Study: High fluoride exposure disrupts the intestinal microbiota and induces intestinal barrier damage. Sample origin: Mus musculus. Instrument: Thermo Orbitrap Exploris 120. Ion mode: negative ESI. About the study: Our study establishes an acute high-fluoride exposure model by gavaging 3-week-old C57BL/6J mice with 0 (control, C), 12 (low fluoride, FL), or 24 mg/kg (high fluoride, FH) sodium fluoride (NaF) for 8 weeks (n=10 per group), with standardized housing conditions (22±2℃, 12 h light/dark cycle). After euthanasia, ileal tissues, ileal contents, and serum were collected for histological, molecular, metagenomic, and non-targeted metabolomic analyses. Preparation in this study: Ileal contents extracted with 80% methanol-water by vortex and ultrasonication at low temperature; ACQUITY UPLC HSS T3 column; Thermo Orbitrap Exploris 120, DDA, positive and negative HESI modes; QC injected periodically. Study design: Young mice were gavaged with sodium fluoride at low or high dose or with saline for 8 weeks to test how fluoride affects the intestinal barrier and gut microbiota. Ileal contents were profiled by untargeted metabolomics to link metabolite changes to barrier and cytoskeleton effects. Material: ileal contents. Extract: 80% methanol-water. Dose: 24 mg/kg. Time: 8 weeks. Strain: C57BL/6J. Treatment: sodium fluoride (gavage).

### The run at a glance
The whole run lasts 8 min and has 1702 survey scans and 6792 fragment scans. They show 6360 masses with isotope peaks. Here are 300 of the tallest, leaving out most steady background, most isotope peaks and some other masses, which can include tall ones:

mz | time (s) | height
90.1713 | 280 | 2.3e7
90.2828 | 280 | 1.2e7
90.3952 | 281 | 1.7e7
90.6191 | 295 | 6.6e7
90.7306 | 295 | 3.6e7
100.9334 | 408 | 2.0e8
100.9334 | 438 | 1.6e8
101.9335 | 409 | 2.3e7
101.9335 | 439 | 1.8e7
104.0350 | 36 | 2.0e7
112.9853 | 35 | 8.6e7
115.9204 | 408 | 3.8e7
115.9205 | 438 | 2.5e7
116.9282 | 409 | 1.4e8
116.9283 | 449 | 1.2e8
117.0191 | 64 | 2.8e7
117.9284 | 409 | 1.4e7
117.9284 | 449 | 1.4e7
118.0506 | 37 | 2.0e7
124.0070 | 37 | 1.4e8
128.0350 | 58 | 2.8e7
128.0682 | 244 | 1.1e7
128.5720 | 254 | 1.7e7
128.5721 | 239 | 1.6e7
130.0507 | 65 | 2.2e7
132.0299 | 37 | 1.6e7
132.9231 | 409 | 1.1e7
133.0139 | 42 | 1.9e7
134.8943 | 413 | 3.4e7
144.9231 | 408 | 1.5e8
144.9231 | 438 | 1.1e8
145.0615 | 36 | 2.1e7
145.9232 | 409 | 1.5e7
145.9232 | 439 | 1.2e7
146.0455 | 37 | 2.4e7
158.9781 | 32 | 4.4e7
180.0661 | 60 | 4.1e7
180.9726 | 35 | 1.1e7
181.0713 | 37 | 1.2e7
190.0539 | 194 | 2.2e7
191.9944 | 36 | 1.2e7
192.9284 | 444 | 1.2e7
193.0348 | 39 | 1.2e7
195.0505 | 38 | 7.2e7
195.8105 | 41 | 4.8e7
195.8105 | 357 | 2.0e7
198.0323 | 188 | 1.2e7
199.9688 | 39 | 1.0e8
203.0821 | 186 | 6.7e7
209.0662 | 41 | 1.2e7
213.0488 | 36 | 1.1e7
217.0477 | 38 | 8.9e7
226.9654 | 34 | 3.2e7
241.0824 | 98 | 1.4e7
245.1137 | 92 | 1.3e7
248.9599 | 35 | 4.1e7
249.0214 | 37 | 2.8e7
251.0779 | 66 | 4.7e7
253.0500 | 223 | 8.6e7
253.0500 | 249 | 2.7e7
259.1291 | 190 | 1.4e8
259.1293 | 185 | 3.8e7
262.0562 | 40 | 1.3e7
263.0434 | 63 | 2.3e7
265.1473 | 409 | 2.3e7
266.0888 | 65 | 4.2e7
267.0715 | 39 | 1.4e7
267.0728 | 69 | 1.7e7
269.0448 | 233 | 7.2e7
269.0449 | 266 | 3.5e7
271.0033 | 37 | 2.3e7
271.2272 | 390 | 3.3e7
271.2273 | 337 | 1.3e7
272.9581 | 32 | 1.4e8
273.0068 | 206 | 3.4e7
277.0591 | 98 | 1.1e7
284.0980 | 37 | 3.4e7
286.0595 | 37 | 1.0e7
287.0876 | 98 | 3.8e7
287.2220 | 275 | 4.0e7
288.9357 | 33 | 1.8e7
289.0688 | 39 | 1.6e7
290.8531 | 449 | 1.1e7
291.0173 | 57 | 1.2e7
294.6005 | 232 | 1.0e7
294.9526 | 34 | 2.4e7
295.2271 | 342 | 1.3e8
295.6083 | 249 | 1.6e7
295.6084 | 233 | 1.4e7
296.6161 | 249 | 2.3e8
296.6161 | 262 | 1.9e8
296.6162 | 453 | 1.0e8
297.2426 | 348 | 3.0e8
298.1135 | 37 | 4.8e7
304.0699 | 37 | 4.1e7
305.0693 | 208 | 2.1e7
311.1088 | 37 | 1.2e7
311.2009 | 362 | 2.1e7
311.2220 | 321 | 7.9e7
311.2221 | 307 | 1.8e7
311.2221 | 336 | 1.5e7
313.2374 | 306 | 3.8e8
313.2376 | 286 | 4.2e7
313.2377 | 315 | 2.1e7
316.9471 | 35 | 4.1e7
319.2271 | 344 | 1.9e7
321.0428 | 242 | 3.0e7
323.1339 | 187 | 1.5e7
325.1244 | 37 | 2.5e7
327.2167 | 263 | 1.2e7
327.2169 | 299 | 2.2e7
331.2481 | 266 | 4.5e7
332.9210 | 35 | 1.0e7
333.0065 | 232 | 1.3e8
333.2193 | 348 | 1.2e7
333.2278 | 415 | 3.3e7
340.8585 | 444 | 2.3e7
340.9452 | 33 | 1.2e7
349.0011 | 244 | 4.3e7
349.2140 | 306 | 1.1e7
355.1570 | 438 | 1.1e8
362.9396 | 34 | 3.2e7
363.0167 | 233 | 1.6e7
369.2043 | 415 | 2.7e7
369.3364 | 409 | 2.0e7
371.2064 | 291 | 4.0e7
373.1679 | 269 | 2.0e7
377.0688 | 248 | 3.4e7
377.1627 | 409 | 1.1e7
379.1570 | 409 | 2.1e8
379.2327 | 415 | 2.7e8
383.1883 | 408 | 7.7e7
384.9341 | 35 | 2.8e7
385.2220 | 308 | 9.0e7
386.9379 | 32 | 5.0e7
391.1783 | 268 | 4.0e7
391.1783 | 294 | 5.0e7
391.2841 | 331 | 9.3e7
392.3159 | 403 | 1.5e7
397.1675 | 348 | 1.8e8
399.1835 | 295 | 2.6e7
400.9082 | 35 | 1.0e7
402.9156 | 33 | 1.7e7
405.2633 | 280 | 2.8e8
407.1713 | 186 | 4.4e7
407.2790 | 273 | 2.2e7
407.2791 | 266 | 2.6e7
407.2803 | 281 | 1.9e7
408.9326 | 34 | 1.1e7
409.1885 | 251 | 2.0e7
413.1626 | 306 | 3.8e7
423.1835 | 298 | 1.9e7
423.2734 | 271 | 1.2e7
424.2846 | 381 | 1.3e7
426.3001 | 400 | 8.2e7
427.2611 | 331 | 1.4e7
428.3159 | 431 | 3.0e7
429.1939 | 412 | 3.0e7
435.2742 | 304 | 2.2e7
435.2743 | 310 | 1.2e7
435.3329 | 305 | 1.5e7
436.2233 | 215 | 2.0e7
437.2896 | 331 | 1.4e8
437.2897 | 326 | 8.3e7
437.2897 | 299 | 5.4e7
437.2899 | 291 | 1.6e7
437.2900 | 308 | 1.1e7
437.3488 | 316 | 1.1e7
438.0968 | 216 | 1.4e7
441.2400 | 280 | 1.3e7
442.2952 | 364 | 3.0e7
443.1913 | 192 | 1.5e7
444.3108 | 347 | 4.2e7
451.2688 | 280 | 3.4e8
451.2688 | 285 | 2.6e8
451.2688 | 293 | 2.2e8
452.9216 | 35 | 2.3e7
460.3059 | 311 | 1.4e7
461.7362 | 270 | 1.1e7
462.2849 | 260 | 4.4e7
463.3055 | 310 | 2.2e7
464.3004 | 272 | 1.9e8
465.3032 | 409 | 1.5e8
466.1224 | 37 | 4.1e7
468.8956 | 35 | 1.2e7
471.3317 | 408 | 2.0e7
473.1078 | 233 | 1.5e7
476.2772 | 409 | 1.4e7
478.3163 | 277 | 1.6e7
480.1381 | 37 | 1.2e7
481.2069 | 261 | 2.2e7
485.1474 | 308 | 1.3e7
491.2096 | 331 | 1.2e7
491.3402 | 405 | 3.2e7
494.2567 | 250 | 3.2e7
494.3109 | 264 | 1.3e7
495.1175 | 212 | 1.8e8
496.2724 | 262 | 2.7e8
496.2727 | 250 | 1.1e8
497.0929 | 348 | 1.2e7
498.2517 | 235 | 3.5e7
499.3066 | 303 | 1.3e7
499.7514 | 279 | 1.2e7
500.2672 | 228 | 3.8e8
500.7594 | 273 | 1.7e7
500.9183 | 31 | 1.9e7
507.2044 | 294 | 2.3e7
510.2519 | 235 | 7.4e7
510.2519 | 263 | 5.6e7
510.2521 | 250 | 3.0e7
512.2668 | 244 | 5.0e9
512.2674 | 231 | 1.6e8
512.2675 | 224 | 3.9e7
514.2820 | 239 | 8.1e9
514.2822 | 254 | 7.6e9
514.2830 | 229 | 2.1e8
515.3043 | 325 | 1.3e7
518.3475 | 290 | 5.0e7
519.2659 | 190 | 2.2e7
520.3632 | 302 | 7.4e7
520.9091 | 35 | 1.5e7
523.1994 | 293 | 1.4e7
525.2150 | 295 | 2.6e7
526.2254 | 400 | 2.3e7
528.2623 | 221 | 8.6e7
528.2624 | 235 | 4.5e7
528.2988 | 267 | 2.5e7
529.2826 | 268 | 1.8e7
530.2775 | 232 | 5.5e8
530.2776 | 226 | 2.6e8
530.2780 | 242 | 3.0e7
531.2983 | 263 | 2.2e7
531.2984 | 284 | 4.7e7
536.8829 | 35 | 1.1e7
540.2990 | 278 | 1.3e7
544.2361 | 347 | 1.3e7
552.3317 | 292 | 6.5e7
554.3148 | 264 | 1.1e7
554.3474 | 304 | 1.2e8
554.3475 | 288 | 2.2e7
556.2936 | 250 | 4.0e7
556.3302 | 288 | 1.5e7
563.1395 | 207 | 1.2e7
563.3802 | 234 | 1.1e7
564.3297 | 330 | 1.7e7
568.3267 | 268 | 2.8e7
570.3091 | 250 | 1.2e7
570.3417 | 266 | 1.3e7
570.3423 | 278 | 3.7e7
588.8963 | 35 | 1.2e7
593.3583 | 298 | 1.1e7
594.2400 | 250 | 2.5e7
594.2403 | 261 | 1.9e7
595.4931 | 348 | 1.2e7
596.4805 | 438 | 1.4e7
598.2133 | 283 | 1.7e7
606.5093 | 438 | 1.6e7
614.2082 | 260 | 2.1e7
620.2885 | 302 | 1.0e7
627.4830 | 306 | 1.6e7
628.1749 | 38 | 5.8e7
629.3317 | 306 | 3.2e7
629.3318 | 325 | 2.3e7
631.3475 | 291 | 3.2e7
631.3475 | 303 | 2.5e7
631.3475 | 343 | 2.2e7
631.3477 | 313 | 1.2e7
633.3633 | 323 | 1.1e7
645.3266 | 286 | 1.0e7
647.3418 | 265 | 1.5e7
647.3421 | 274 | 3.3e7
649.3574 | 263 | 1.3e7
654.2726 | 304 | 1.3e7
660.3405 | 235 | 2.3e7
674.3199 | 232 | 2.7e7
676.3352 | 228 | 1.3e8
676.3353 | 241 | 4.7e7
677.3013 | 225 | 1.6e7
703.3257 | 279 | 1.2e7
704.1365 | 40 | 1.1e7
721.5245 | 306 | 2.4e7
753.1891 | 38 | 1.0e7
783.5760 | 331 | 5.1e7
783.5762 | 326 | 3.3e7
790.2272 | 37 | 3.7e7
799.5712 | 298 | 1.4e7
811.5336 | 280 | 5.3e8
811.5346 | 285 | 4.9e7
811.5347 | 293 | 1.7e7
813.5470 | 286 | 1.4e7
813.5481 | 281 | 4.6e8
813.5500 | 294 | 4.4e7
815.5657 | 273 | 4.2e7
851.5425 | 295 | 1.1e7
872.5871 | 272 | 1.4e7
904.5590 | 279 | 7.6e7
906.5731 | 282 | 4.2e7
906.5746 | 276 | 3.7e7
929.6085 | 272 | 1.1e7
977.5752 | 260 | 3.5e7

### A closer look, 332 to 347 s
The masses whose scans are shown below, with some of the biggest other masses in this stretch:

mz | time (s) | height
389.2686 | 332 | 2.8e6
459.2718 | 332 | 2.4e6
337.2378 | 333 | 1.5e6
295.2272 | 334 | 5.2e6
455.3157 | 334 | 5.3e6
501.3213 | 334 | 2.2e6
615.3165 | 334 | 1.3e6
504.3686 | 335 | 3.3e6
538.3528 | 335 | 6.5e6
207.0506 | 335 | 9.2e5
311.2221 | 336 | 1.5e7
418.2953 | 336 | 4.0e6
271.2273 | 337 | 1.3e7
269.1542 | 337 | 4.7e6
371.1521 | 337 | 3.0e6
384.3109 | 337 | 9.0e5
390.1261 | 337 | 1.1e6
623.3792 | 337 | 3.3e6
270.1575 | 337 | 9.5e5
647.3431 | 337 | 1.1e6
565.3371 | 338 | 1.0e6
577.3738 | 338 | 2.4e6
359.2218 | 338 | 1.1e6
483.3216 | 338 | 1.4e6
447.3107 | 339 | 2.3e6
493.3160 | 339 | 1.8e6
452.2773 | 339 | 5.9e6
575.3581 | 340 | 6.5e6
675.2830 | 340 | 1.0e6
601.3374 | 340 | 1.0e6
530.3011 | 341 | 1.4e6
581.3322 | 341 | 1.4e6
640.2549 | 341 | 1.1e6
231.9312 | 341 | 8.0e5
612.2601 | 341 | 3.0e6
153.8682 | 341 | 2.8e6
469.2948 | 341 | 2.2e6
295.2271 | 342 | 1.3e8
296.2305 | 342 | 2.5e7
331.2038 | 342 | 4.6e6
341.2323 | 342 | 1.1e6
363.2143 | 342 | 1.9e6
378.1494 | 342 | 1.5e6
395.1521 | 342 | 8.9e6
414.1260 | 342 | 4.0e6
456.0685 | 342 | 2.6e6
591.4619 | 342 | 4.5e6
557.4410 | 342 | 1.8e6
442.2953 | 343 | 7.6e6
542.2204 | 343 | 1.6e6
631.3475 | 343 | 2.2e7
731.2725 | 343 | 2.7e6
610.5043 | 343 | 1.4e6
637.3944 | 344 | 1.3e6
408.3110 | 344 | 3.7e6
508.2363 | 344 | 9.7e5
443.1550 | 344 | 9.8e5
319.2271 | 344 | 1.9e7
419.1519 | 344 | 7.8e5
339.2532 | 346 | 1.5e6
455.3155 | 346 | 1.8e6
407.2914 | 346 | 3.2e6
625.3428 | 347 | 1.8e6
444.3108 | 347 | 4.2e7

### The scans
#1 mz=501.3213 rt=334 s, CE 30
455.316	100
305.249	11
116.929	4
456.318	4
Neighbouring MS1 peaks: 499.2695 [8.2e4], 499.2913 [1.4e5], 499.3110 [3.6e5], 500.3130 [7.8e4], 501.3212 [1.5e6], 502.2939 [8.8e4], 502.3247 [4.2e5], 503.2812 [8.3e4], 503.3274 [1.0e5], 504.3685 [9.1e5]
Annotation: The ion is C30H45O6-. (p = 0.99).
Fragment ions:
  305.249 C20H33O2-
  455.316 C29H43O4- (CH2O2 lost)

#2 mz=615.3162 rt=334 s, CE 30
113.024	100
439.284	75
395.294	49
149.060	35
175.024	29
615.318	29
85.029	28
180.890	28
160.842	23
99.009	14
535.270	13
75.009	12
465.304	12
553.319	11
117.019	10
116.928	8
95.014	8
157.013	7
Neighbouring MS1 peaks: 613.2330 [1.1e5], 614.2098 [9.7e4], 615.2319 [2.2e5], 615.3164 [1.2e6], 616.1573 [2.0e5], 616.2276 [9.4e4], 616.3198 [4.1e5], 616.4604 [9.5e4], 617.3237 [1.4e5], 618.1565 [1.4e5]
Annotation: The ion is C34H47O10-. (p = 0.99).
Fragment ions:
  75.009 C2H3O3-
  85.029 C4H5O2-
  95.014 C5H3O2-
  99.009 C4H3O3-
  113.024 C5H5O3-
  117.019 C4H5O4-
  149.060 C9H9O2-
  157.013 C6H5O5-
  175.024 C6H7O6-
  395.294 C27H39O2-
  439.284 C28H39O4-
  535.270 C32H39O7-
  615.318 C34H47O10- (precursor)

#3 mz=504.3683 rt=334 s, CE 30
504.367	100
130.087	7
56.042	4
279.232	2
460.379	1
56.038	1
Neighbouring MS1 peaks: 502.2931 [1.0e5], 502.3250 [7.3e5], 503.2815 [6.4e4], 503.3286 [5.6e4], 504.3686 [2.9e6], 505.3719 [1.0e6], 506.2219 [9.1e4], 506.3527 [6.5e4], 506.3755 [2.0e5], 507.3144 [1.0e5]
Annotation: C30H50NO5-; most likely C30H51NO5 as [M-H]-. No structure assigned. (p = 0.97). Class: Steroids and steroid derivatives.
Fragment ions:
  130.087 C6H12NO2-
  279.232 C18H31O2-
  460.379 C29H50NO3- (CO2 lost)
  504.367 C30H50NO5- (precursor)
Structure candidates for C30H51NO5 [M-H]-, most likely first:
  0.08 CC(CCC(=O)NCCCCCC(=O)O)C1CCC2C3C(O)CC4CC(O)CCC4(C)C3CCC12C
  0.06 leucinodeoxycholic acid, CC(C)CC(NC(=O)CCC(C)C1CCC2C3CCC4CC(O)CCC4(C)C3CC(O)C12C)C(=O)O
  0.05 Leucine conjugated chenodeoxycholic acid, CC(C)CC(NC(=O)CCC(C)C1CCC2C3C(O)CC4CC(O)CCC4(C)C3CCC12C)C(=O)O
  0.05 Ile-CDCA, CCC(C)C(NC(=O)CCC(C)C1CCC2C3C(O)CC4CC(O)CCC4(C)C3CCC12C)C(=O)O
  0.03 CC(C)CC(NC(=O)CCC(C)C1CCC2C3CC(O)C4CC(O)CCC4(C)C3CCC12C)C(=O)O (in silico)
  0.73 something else

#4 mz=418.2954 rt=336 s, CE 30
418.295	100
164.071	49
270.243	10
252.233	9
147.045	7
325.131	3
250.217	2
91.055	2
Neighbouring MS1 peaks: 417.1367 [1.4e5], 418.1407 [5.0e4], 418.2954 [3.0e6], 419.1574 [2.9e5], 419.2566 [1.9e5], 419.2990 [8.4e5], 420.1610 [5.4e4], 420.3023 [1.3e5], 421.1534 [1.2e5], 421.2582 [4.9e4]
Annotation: C25H40NO4-; most likely C25H41NO4 as [M-H]-. No structure assigned. (p = 0.98).
Fragment ions:
  147.045 C9H7O2-
  164.071 C9H10NO2-
  250.217 C16H28NO-
  252.233 C16H30NO-
  270.243 C16H32NO2-
  418.295 C25H40NO4- (precursor)

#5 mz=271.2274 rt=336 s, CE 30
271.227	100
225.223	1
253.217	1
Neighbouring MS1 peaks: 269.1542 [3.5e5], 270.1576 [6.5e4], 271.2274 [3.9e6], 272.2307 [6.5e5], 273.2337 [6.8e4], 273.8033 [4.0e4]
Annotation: The ion is C16H31O3-. This scan alone may not settle the call.

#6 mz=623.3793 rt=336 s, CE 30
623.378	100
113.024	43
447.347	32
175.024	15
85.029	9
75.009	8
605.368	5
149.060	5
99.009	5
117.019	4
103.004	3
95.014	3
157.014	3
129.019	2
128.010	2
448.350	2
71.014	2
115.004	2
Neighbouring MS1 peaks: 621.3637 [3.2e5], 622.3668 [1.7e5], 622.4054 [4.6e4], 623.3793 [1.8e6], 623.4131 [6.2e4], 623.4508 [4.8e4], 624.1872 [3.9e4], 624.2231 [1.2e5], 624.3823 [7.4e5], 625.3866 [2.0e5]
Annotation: The ion is C34H55O10-. (p = 0.98).
Fragment ions:
  71.014 C3H3O2-
  75.009 C2H3O3-
  85.029 C4H5O2-
  95.014 C5H3O2-
  99.009 C4H3O3-
  103.004 C3H3O4-
  113.024 C5H5O3-
  117.019 C4H5O4-
  129.019 C5H5O4-
  149.060 C9H9O2-
  157.014 C6H5O5-
  175.024 C6H7O6-
  447.347 C28H47O4-
  605.368 C34H53O9- (H2O lost)
  623.378 C34H55O10- (precursor)

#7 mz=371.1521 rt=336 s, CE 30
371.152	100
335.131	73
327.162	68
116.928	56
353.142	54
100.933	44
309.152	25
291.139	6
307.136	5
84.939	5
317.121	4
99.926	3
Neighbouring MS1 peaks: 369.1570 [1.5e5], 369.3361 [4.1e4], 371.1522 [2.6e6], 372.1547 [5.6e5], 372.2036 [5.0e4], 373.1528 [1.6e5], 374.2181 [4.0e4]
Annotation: Reads as metal adduct ion. (p = 0.66)

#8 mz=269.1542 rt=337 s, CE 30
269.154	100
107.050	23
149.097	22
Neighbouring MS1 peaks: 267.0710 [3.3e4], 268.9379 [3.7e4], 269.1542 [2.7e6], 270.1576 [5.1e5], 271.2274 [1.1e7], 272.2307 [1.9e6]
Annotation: C18H21O2-; most likely C18H22O2 as [M-H]-. No structure assigned. (p = 1.00).
Fragment ions:
  107.050 C7H7O-
  149.097 C10H13O-
  269.154 C18H21O2- (precursor)

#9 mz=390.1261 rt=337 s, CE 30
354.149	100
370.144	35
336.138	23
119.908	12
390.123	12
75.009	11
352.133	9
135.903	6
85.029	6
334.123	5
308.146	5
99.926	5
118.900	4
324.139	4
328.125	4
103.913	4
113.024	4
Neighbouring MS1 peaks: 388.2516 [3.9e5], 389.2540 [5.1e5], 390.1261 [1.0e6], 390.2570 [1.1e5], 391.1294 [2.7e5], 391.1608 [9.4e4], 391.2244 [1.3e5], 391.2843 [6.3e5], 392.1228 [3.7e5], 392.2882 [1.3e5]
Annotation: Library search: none. No formula scored well. Mass differences fit HCl to 354.149. Low-mass fragments fit 85.029 C4H5O2-, 75.009 C2H3O3-.

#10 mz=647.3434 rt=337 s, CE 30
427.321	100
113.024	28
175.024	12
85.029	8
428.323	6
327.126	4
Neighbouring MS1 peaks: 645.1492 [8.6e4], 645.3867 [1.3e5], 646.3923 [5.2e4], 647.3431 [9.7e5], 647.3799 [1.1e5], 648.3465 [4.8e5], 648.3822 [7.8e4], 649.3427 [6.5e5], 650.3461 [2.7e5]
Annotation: Ion formula probably C35H51O11-. Another ion of the same compound would help confirm this. (p = 0.69).
Fragment ions:
  85.029 C4H5O2-
  113.024 C5H5O3-
  175.024 C6H7O6-
  427.321 C28H43O3-

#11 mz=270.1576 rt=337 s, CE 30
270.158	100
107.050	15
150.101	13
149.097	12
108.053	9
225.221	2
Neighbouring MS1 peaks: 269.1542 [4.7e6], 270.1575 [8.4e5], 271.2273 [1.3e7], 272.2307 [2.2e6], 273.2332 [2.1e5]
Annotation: C18H21O2-; most likely C18H22O2 as [M-H]-. No structure assigned. What was isolated is the M+1 isotope of that ion. (p = 0.93)

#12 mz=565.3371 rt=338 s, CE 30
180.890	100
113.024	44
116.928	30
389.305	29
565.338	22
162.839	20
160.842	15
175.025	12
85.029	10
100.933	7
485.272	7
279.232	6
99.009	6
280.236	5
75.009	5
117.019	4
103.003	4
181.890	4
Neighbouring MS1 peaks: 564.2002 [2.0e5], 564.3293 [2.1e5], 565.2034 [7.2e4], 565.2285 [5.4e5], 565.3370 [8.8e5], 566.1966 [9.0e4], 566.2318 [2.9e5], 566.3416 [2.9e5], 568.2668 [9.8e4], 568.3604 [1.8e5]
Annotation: Ion formula probably C31H49O9-. Much of the strong signal is not assigned to this ion.

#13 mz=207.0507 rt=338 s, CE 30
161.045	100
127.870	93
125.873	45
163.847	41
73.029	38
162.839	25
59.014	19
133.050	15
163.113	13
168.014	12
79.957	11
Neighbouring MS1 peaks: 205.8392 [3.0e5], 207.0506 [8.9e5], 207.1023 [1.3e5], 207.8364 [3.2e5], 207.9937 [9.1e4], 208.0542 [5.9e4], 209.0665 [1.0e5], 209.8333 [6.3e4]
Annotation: The ion is C7H11O7-.

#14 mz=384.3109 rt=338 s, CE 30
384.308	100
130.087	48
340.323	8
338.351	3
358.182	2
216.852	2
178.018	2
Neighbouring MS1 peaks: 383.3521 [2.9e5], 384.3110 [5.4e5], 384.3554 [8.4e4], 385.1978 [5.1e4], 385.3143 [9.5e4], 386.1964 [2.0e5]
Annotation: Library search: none. Tentative formulas, best first: C22H42NO4-, score 0.86. Top candidate: [M-H]- of C22H43NO4. Low-mass fragments fit 130.087 C6H12NO2-.

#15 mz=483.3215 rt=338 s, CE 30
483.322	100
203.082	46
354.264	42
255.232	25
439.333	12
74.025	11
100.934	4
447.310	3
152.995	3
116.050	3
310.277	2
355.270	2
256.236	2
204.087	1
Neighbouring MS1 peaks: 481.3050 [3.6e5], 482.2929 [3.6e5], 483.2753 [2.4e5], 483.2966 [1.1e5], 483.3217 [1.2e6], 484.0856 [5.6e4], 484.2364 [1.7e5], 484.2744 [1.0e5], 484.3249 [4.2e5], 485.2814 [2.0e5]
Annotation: C29H43N2O4-; most likely C29H44N2O4 as [M-H]-. No structure assigned. (p = 0.99).
Fragment ions:
  74.025 C2H4NO2-
  116.050 C8H6N-
  203.082 C11H11N2O2-
  255.232 C16H31O2-
  354.264 C20H36NO4-
  483.322 C29H43N2O4- (precursor)

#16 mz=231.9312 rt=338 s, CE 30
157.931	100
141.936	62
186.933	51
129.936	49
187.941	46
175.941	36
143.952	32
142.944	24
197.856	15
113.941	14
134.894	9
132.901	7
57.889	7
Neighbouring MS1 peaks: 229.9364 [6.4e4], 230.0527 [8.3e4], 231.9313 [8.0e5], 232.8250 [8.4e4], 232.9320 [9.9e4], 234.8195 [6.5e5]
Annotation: Reads as inorganic or metal-containing ion. (p = 0.80)

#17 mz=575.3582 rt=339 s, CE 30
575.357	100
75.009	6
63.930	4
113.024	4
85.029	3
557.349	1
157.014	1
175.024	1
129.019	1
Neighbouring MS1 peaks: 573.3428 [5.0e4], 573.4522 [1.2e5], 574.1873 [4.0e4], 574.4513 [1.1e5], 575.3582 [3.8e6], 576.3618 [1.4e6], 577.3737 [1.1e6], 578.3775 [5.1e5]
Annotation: Ion formula probably C33H51O8-. (p = 0.66). Class: Steroids and steroid derivatives.
Fragment ions:
  75.009 C2H3O3-
  85.029 C4H5O2-
  113.024 C5H5O3-
  129.019 C5H5O4-
  157.014 C6H5O5-
  175.024 C6H7O6-
  575.357 C33H51O8- (precursor)
Structure candidates for C33H52O8 [M-H]-, most likely first:
  0.24 calcidiol 3-O-(beta-glucuronide), C=C1CCC(OC2OC(C(=O)O)C(O)C(O)C2O)CC1=CC=C1CCCC2(C)C1CCC2C(C)CCCC(C)(C)O
  0.17 calcidiol 25-O-(beta-glucuronide), C=C1CCC(O)CC1=CC=C1CCCC2(C)C1CCC2C(C)CCCC(C)(C)OC1OC(C(=O)O)C(O)C(O)C1O
  0.05 C=C1CC(O)CCC1=CC=C1CCCC2(C)C1CCC2C(C)CCCC(C)(C)OC1OC(C(=O)O)C(O)C(O)C1O
  0.54 something else

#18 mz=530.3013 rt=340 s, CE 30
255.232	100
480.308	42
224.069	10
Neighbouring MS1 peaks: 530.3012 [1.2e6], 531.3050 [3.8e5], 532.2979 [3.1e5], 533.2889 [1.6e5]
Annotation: Probably LPC 16:0, C24H50NO7P, as [M+Cl]-. (p = 0.78).
Fragment ions:
  255.232 C16H31O2-

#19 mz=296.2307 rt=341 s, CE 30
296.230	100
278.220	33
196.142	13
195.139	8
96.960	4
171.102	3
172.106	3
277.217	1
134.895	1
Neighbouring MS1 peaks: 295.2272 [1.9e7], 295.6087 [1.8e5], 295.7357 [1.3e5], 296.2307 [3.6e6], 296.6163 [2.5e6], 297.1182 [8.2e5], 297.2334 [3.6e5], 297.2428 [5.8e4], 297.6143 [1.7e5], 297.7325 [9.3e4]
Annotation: The ion is C18H31O3-. What was isolated is the M+1 isotope of that ion.

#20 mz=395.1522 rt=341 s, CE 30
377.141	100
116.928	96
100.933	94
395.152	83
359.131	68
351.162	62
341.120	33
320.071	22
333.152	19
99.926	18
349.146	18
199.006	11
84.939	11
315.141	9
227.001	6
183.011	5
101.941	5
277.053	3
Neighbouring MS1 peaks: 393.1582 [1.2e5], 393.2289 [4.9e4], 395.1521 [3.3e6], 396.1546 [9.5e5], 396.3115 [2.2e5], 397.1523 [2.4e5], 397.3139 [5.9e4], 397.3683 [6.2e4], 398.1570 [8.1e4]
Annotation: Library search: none. No formula scored well. Mass differences fit H2O to 377.141, 2 H2O to 359.131, CO2 to 351.162, 3 H2O to 341.120.

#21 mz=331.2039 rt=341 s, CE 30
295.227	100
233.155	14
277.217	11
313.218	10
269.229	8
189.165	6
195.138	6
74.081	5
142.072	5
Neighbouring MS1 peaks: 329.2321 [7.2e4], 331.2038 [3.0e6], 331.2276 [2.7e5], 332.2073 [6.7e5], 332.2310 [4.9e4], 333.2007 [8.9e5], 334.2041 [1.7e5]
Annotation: Ion formula probably C18H32ClO3-. This scan alone may not settle the call. (p = 0.82).
Fragment ions:
  195.138 C12H19O2-
  277.217 C18H29O2-
  295.227 C18H31O3- (HCl lost)

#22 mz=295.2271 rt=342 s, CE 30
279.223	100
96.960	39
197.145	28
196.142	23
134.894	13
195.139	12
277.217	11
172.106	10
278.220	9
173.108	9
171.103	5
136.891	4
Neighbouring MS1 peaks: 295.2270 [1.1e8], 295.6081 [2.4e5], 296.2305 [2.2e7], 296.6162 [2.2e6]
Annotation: Comes out with scan 21, and the two masses fit one molecule, C18H32O3, as [M+Cl]- there and [M-H]- here. The ion is then C18H31O3-.

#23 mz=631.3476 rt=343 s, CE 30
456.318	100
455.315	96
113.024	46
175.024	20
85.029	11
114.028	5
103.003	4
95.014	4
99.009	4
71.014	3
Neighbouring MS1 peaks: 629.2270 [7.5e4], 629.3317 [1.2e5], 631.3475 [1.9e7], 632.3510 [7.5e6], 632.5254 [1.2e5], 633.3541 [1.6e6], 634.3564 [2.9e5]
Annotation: The ion is C35H51O10-. (p = 0.97).
Fragment ions:
  85.029 C4H5O2-
  113.024 C5H5O3-
  175.024 C6H7O6-
  455.315 C29H43O4-

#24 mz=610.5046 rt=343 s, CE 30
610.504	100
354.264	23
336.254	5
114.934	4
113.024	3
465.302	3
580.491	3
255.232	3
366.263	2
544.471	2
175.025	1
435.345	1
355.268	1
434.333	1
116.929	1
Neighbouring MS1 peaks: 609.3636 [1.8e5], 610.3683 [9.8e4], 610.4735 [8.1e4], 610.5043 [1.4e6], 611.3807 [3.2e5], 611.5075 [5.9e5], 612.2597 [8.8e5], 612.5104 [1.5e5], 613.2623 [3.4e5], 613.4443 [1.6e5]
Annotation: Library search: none. Tentative formulas, best first: C36H68NO6-, score 0.92. Under C36H68NO6-: fragment formulas: 544.471 C35H62NO3-, 366.263 C21H36NO4-, 354.264 C20H36NO4-, 336.254 C20H34NO3-, 255.232 C16H31O2-, 175.025 C6H7O6-, 113.024 C5H5O3-.

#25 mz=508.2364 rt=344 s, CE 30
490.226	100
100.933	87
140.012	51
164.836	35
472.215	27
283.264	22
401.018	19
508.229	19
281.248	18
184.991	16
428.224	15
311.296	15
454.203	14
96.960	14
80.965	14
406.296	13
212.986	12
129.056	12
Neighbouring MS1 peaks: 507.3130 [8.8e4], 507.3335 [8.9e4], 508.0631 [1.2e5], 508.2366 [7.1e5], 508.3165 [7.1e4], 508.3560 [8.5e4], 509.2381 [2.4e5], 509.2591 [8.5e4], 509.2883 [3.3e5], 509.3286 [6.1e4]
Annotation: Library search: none. No formula scored well. Mass differences fit H2O to 490.226, 2 H2O to 472.215. Low-mass fragments fit 129.056 C6H9O3-.

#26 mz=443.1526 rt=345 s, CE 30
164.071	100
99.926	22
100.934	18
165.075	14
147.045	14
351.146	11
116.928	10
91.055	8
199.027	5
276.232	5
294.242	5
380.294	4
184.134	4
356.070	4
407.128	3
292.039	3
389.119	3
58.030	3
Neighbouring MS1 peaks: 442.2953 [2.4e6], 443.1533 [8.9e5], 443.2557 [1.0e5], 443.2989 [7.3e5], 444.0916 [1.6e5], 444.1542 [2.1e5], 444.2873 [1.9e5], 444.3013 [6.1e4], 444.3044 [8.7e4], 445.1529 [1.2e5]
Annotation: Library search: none. Tentative formulas, best first: C22H21F2N4O4-, score 0.15. Low-mass fragments fit 91.055 C7H7-.

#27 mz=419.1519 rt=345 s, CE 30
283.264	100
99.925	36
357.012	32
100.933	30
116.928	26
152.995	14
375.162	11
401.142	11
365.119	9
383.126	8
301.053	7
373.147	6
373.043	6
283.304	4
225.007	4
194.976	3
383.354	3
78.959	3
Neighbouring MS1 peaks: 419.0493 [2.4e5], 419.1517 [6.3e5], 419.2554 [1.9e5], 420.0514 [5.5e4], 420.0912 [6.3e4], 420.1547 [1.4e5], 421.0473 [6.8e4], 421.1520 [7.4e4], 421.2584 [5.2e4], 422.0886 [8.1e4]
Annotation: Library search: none. No formula scored well. Mass differences fit H2O to 401.142, CO2 to 375.162.

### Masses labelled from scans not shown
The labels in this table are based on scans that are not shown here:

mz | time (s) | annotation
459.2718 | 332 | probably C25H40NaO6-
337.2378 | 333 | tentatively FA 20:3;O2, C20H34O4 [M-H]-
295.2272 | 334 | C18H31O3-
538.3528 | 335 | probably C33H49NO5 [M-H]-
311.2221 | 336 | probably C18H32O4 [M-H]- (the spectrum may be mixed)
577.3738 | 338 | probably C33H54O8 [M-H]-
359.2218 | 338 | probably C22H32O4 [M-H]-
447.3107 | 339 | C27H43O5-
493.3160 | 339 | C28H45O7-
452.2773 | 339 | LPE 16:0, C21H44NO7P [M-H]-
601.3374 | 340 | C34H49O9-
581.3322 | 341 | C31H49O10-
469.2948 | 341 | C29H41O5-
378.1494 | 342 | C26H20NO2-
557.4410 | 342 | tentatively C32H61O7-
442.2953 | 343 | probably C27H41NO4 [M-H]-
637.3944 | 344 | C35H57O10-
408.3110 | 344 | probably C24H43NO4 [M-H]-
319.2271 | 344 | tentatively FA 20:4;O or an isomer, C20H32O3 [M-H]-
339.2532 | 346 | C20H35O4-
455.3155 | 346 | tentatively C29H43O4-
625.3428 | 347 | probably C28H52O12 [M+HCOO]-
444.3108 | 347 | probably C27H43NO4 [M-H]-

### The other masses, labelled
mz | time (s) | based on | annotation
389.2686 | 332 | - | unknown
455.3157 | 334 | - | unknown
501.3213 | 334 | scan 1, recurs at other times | C30H45O6- (perhaps background, or a peak's tail)
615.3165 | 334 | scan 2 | C34H47O10-
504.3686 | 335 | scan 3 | probably C30H51NO5 [M-H]-
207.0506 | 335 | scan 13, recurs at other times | probably C7H11O7- (perhaps background, or a peak's tail)
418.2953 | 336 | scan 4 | probably C25H41NO4 [M-H]-
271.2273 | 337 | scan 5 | probably C16H31O3-
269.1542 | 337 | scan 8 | probably C18H22O2 [M-H]-
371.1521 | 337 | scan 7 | probably a metal adduct ion
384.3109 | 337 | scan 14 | unknown
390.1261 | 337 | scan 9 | unknown
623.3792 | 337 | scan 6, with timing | probably [M+HCOO]- of the molecule that gives 577.3738 (C33H54O8)
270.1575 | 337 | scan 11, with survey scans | probably an isotope peak of 269.1542
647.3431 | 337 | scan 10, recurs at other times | tentatively C35H51O11- (perhaps background, or a peak's tail)
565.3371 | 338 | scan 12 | tentatively C31H49O9- (the spectrum may be mixed)
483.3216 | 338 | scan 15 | probably C29H44N2O4 [M-H]-
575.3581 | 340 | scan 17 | tentatively C33H51O8-
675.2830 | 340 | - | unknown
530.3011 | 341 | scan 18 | likely LPC 16:0, C24H50NO7P [M+Cl]-
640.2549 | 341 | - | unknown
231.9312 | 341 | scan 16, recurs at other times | probably an inorganic or metal-containing ion (perhaps background, or a peak's tail)
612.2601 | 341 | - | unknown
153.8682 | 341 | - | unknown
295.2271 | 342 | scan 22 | probably C18H31O3- (the spectrum may be mixed), which with 341.2323, 331.2038, 363.2143 and 591.4619 fits [M-H]- of C18H32O3
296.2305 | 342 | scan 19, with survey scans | probably an isotope peak of 295.2271
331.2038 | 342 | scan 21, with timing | probably [M+Cl]- of the molecule that gives 295.2271 (C18H32O3)
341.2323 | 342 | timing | probably [M+HCOO]- of the molecule that gives 295.2271 (C18H32O3)
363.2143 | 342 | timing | probably [M-H+HCOONa]- of the molecule that gives 295.2271 (C18H32O3)
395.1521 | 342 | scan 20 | unknown
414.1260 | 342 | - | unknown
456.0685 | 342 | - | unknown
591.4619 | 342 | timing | probably [2M-H]- of the molecule that gives 295.2271 (C18H32O3)
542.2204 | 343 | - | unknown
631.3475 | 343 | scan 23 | C35H51O10-
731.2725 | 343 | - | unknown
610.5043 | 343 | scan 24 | unknown
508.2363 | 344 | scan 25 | unknown
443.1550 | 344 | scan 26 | unknown
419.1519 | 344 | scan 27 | unknown
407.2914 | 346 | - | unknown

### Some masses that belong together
- At 338 s, 2 masses probably come from one molecule, C33H54O8: 577.3738 [M-H]- and 623.3792 [M+HCOO]-.
- At 342 s, 5 masses probably come from one molecule, C18H32O3: 295.2271 [M-H]-, 341.2323 [M+HCOO]-, 331.2038 [M+Cl]-, 363.2143 [M-H+HCOONa]- and 591.4619 [2M-H]-.